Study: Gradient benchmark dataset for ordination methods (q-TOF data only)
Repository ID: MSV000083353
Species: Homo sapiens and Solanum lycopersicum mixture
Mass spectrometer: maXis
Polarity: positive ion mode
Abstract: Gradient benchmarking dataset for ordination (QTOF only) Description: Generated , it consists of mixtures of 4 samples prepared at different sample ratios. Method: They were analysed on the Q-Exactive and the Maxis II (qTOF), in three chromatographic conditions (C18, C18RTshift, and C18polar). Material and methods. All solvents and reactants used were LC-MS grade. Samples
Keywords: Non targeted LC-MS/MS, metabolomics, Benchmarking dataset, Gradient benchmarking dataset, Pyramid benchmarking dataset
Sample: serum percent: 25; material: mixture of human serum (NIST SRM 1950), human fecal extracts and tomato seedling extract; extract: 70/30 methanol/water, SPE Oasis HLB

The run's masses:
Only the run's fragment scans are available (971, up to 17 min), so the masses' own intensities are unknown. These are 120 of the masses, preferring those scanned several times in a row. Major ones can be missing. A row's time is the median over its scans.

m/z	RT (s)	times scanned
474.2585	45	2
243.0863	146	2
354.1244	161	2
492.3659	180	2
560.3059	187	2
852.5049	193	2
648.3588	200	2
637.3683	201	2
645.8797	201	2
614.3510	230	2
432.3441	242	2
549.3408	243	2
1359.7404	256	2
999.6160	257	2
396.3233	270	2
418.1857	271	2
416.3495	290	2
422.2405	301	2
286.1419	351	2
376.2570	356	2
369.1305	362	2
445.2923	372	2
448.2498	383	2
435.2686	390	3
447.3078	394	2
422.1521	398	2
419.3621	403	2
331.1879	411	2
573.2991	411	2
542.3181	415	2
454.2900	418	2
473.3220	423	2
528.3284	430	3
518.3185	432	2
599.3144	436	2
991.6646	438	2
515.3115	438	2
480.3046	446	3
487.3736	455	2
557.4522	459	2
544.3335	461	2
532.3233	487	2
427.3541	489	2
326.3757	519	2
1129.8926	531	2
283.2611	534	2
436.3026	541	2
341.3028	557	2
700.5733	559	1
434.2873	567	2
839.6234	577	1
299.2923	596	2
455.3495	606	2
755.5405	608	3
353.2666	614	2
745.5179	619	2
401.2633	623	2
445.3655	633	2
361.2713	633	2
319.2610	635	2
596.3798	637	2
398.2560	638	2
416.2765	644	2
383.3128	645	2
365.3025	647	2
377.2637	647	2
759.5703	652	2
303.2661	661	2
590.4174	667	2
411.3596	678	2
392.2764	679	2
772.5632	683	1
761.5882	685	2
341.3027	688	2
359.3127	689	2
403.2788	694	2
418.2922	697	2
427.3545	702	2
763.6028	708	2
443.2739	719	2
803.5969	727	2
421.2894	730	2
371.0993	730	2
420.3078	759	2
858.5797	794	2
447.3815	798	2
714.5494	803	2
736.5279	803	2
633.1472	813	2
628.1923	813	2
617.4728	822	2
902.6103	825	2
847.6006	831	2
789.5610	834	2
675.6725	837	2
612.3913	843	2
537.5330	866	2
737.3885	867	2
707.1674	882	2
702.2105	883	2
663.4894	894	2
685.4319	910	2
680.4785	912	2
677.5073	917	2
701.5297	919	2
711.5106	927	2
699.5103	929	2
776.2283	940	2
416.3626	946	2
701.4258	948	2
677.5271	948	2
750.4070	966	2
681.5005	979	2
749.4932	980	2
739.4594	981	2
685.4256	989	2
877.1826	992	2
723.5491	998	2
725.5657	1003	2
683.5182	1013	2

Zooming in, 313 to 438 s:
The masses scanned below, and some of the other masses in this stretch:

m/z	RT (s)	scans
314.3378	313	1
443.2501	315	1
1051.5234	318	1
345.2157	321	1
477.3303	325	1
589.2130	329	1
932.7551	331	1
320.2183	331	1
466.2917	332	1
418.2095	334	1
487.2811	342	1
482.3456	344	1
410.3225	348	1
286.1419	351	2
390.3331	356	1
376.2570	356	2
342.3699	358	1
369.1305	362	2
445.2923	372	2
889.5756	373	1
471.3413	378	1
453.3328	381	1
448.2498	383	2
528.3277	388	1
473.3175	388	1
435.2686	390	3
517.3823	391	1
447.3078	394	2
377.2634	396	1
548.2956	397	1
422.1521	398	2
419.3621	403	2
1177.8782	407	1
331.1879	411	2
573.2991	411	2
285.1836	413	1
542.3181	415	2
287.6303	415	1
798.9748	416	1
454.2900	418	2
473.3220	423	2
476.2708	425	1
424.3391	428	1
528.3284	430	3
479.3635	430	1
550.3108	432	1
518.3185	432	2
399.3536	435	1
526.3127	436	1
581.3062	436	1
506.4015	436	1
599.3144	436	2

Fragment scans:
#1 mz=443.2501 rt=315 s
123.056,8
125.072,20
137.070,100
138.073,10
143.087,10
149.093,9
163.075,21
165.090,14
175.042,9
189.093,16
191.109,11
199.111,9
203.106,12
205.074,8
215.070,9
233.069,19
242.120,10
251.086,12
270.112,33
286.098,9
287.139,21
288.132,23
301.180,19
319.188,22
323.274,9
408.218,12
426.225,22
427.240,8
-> Tentative composition C25H35N2O5+. A better scan would help confirm this. Estimated probability 0.74.
Fragment ions: 426.225: C25H32NO5+; 408.218: C25H30NO4+; 323.274: C24H35+; 301.180: C19H25O3+; 287.139: C16H19N2O3+; 270.112: C16H16NO3+; 233.069: C15H9N2O+; 215.070: C13H11O3+; 203.106: C13H15O2+; 199.111: C14H15O+; 165.090: C10H13O2+; 163.075: C10H11O2+; 137.070: C7H9N2O+

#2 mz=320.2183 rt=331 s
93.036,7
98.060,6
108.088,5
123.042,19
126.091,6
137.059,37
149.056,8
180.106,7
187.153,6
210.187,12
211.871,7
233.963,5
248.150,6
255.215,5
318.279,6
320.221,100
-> Ion formula C19H30NO3+; adduct and structure open. A better scan would help confirm this.

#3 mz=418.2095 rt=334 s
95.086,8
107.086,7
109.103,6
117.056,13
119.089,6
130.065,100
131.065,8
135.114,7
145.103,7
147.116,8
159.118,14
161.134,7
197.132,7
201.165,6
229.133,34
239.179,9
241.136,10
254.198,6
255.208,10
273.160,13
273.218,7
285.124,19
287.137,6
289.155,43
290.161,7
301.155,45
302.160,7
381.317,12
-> Ion C25H28N3O3+, likely [M+H]+ of C25H27N3O3; structure open. Estimated probability 0.89.
Fragment ions: 301.155: C17H21N2O3+; 289.155: C16H21N2O3+; 287.137: C16H19N2O3+; 285.124: C16H17N2O3+; 273.160: C16H21N2O2+; 239.179: C18H23+; 229.133: C14H17N2O+; 197.132: C15H17+; 147.116: C11H15+; 130.065: C9H8N+; 117.056: C8H7N+•; 107.086: C8H11+

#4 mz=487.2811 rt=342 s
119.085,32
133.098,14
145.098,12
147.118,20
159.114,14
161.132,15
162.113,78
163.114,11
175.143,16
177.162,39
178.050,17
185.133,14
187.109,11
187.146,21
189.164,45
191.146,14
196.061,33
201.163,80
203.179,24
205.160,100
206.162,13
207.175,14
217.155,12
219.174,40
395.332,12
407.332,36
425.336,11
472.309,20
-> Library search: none. No confident formula. By mass alone: 161.132 C12H17+, 119.085 C9H11+.

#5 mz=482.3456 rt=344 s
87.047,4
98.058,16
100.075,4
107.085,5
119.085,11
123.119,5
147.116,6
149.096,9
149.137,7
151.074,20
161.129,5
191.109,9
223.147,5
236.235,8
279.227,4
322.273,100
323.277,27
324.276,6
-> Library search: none. No confident formula. By mass alone: 149.096 C10H13O+, 147.116 C11H15+, 119.085 C9H11+.

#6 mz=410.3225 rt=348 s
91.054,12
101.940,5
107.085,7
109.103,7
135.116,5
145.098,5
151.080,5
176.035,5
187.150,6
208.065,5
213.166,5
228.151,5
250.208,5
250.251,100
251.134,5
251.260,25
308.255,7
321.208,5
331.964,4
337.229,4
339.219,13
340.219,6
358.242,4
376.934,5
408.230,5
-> Tentative composition C24H44NO4+. A better scan would help confirm this. Estimated probability 0.69.
Fragment ions: 250.251: C17H32N+; 135.116: C10H15+; 107.085: C8H11+; 91.054: C7H7+

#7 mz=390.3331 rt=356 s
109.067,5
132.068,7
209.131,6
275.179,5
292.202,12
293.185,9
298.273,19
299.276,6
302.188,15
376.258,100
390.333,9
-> Tentative composition C25H44NO2+. A better scan would help confirm this. Some main peaks are unassigned, so the spectrum may be mixed.

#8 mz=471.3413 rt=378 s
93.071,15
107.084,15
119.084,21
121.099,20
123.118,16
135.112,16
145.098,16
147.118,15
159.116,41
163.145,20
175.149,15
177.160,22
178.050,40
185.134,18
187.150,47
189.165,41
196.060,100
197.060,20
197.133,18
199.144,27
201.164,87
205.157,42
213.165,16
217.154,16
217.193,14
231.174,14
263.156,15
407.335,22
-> Tentative composition C28H48NaO4+.

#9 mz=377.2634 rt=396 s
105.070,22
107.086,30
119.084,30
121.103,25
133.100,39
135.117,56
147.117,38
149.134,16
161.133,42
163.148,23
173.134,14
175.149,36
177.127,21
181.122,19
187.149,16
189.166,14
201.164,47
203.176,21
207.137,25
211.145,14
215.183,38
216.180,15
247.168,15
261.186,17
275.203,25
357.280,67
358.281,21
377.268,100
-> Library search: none. No confident formula. By mass alone: 163.148 C12H19+, 147.117 C11H15+, 135.117 C10H15+, 133.100 C10H13+, 105.070 C8H9+.

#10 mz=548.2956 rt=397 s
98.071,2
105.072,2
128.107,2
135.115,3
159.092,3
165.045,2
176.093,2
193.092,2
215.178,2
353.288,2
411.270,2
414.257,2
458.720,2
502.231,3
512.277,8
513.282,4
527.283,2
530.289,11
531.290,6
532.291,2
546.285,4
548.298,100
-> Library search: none. No confident formula. Losses from the precursor: H2O to 530.289, 2 H2O to 512.277. By mass alone: 159.092 C10H11N2+, 128.107 C7H14NO+, 98.071 C4H8N3+. Commonly read as 159.092 (tryptophan immonium), though other structures fit.

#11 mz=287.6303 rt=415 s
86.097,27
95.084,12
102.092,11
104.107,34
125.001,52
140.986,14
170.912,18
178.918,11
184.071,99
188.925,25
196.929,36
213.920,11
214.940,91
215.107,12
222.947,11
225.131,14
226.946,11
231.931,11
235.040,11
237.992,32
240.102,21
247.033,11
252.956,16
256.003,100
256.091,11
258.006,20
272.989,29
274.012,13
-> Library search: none. No confident formula. By mass alone: 86.097 C5H12N+.

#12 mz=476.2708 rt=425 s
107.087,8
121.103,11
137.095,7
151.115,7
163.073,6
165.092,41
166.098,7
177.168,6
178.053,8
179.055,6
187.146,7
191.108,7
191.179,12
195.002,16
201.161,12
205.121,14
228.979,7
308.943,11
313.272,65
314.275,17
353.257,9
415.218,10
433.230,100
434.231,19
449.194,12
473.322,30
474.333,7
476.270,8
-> Tentatively the lipid LPE 16:0 (C21H44NO7P, [M+Na]+). Estimated probability 0.54.
Fragment ions: 476.270: C21H44NNaO7P+ (precursor); 433.230: C19H39NaO7P+; 313.272: C19H37O3+; 195.002: C3H9NaO6P+; 191.179: C14H23+; 137.095: C9H13O+

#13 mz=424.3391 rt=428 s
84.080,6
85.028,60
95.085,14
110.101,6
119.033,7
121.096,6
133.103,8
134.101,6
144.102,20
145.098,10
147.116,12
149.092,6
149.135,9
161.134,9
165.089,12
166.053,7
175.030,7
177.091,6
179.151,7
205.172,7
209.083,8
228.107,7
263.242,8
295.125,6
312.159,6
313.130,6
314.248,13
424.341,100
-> Ion formula C25H46NO4+; adduct and structure open.

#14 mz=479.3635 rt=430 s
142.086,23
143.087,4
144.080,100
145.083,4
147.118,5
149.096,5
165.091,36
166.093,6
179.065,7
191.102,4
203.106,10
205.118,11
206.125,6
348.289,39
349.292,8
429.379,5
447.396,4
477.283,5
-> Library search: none. Ranked ion formulas (unconfirmed): C28H51N2O2S+ 0.56. Top candidate: [M+H]+ of C28H50N2O2S. Assuming C28H51N2O2S+: peaks explained: 447.396 C28H51N2O2+, 348.289 C22H38NO2+, 203.106 C13H15O2+, 165.091 C10H13O2+, 149.096 C10H13O+, 144.080 C10H10N+, 142.086 C7H12NO2+.

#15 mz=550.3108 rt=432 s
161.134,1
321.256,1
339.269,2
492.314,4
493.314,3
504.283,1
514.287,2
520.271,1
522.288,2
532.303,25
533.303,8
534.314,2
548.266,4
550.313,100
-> Ion C31H45NNaO6+, likely [M+Na]+ of C31H45NO6; structure open. A better scan would help confirm this. Estimated probability 0.91.
Fragment ions: 550.313: C31H45NNaO6+ (precursor); 532.303: C31H43NNaO5+; 493.314: C29H44NNaO4+•; 339.269: C24H35O+; 321.256: C24H33+
Candidates for C31H45NO6 [M+Na]+, with the chance of each: 0.10 CC(CCC(=O)Nc1ccc(O)c(C(=O)O)c1)C1CCC2C3C(O)CC4CC(O)CCC4(C)C3CCC12C; 0.10 CC(CCC(=O)Nc1ccc(O)c(C(=O)O)c1)C1CCC2C3CCC4CC(O)CCC4(C)C3CC(O)C12C (in silico); 0.03 CC(CCC(=O)c1ccc(O)c(C(=O)O)c1N)C1CCC2C3C(O)CC4CC(O)CCC4(C)C3CCC12C; 0.77 something else

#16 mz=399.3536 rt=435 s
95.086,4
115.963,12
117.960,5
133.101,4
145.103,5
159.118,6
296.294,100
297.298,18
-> Ion C23H47N2O3+, likely [M+H]+ of C23H46N2O3; structure open. Estimated probability 0.71.
Fragment ions: 296.294: C19H38NO+; 133.101: C10H13+
Candidates for C23H46N2O3 [M+H]+, with the chance of each: 0.52 pendecamaine, CCCCCCCCCCCCCCCC(=O)NCCC[N+](C)(C)CC(=O)[O-]; 0.48 something else

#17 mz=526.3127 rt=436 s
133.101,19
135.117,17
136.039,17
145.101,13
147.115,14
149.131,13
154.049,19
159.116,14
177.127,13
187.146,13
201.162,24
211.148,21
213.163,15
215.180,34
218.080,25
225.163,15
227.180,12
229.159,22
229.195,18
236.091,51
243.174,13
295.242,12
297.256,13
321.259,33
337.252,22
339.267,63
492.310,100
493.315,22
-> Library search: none. No confident formula. By mass alone: 159.116 C12H15+, 145.101 C11H13+, 135.117 C10H15+, 133.101 C10H13+.

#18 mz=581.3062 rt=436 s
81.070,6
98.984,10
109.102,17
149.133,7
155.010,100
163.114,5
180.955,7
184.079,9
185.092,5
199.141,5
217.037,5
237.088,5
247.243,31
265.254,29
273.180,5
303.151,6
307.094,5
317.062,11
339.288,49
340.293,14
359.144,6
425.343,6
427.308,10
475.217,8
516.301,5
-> Tentatively the lipid LPI 18:1 (C27H51O12P, [M+H-H2O]+). A better scan would help confirm this. Estimated probability 0.50.
Fragment ions: 359.144: C13H28O9P+; 339.288: C21H39O3+; 317.062: C9H18O10P+; 247.243: C18H31+; 237.088: C9H18O5P+; 185.092: C6H18O4P+; 155.010: C3H8O5P+; 109.102: C8H13+; 98.984: H4O4P+; 81.070: C6H9+

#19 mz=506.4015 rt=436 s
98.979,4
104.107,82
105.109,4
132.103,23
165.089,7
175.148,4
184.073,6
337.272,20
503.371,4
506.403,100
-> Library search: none. Ranked ion formulas (unconfirmed): C27H56NO7+ 0.25. By mass alone: 104.107 C5H14NO+. Commonly read as 104.107 (choline), though other structures fit.

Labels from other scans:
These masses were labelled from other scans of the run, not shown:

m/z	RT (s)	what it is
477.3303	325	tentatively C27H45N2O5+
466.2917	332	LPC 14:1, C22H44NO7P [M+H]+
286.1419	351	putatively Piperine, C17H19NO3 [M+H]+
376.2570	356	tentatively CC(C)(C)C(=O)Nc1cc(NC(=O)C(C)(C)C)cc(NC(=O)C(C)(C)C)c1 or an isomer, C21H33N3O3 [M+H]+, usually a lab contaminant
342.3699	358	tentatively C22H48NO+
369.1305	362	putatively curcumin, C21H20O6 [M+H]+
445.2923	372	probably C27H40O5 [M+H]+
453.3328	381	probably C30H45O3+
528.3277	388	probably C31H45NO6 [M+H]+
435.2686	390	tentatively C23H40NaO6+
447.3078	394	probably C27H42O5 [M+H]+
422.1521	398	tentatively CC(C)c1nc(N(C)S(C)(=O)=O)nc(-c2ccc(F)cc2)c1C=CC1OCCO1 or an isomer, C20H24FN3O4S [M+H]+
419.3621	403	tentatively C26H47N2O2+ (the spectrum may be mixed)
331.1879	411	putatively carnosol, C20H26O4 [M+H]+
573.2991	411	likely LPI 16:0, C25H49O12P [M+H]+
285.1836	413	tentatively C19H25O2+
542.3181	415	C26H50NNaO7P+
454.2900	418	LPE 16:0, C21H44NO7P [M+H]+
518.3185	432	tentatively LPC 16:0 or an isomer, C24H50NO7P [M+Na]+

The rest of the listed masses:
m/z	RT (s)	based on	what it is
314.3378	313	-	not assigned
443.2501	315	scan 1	tentatively C25H35N2O5+
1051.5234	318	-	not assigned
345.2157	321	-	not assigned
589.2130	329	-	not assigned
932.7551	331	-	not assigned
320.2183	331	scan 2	probably C19H30NO3+
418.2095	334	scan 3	probably C25H27N3O3 [M+H]+
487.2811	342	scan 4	not assigned
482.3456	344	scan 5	not assigned
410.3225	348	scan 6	tentatively C24H44NO4+
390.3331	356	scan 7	tentatively C25H44NO2+ (the spectrum may be mixed)
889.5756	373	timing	probably [2M+H]+ of the molecule that gives 445.2923 (C27H40O5)
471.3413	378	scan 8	tentatively C28H48NaO4+
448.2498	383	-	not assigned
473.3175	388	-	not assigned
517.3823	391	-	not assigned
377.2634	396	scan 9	not assigned
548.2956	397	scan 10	not assigned
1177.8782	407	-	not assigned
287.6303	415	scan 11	not assigned
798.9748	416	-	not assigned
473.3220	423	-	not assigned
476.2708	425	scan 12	tentatively LPE 16:0, C21H44NO7P [M+Na]+
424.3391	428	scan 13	probably C25H46NO4+
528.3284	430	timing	probably [M+H]+ of the molecule that gives 550.3108 (C31H45NO6)
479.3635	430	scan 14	not assigned
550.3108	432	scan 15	probably C31H45NO6 [M+Na]+
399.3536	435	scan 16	probably C23H46N2O3 [M+H]+
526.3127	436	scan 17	not assigned
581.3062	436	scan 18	tentatively LPI 18:1, C27H51O12P [M+H-H2O]+
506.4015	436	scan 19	not assigned
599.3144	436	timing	probably [M+H]+ of the molecule that gives 581.3062 (tentatively LPI 18:1)

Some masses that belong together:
- At 372 s, 2 masses probably come from one molecule, C27H40O5: 445.2923 [M+H]+ and 889.5756 [2M+H]+.
- At 432 s, 2 masses probably come from one molecule, C31H45NO6: 550.3108 [M+Na]+ and 528.3284 [M+H]+.
- At 436 s, 2 masses probably come from one molecule, tentatively LPI 18:1 (C27H51O12P): 581.3062 [M+H-H2O]+ and 599.3144 [M+H]+.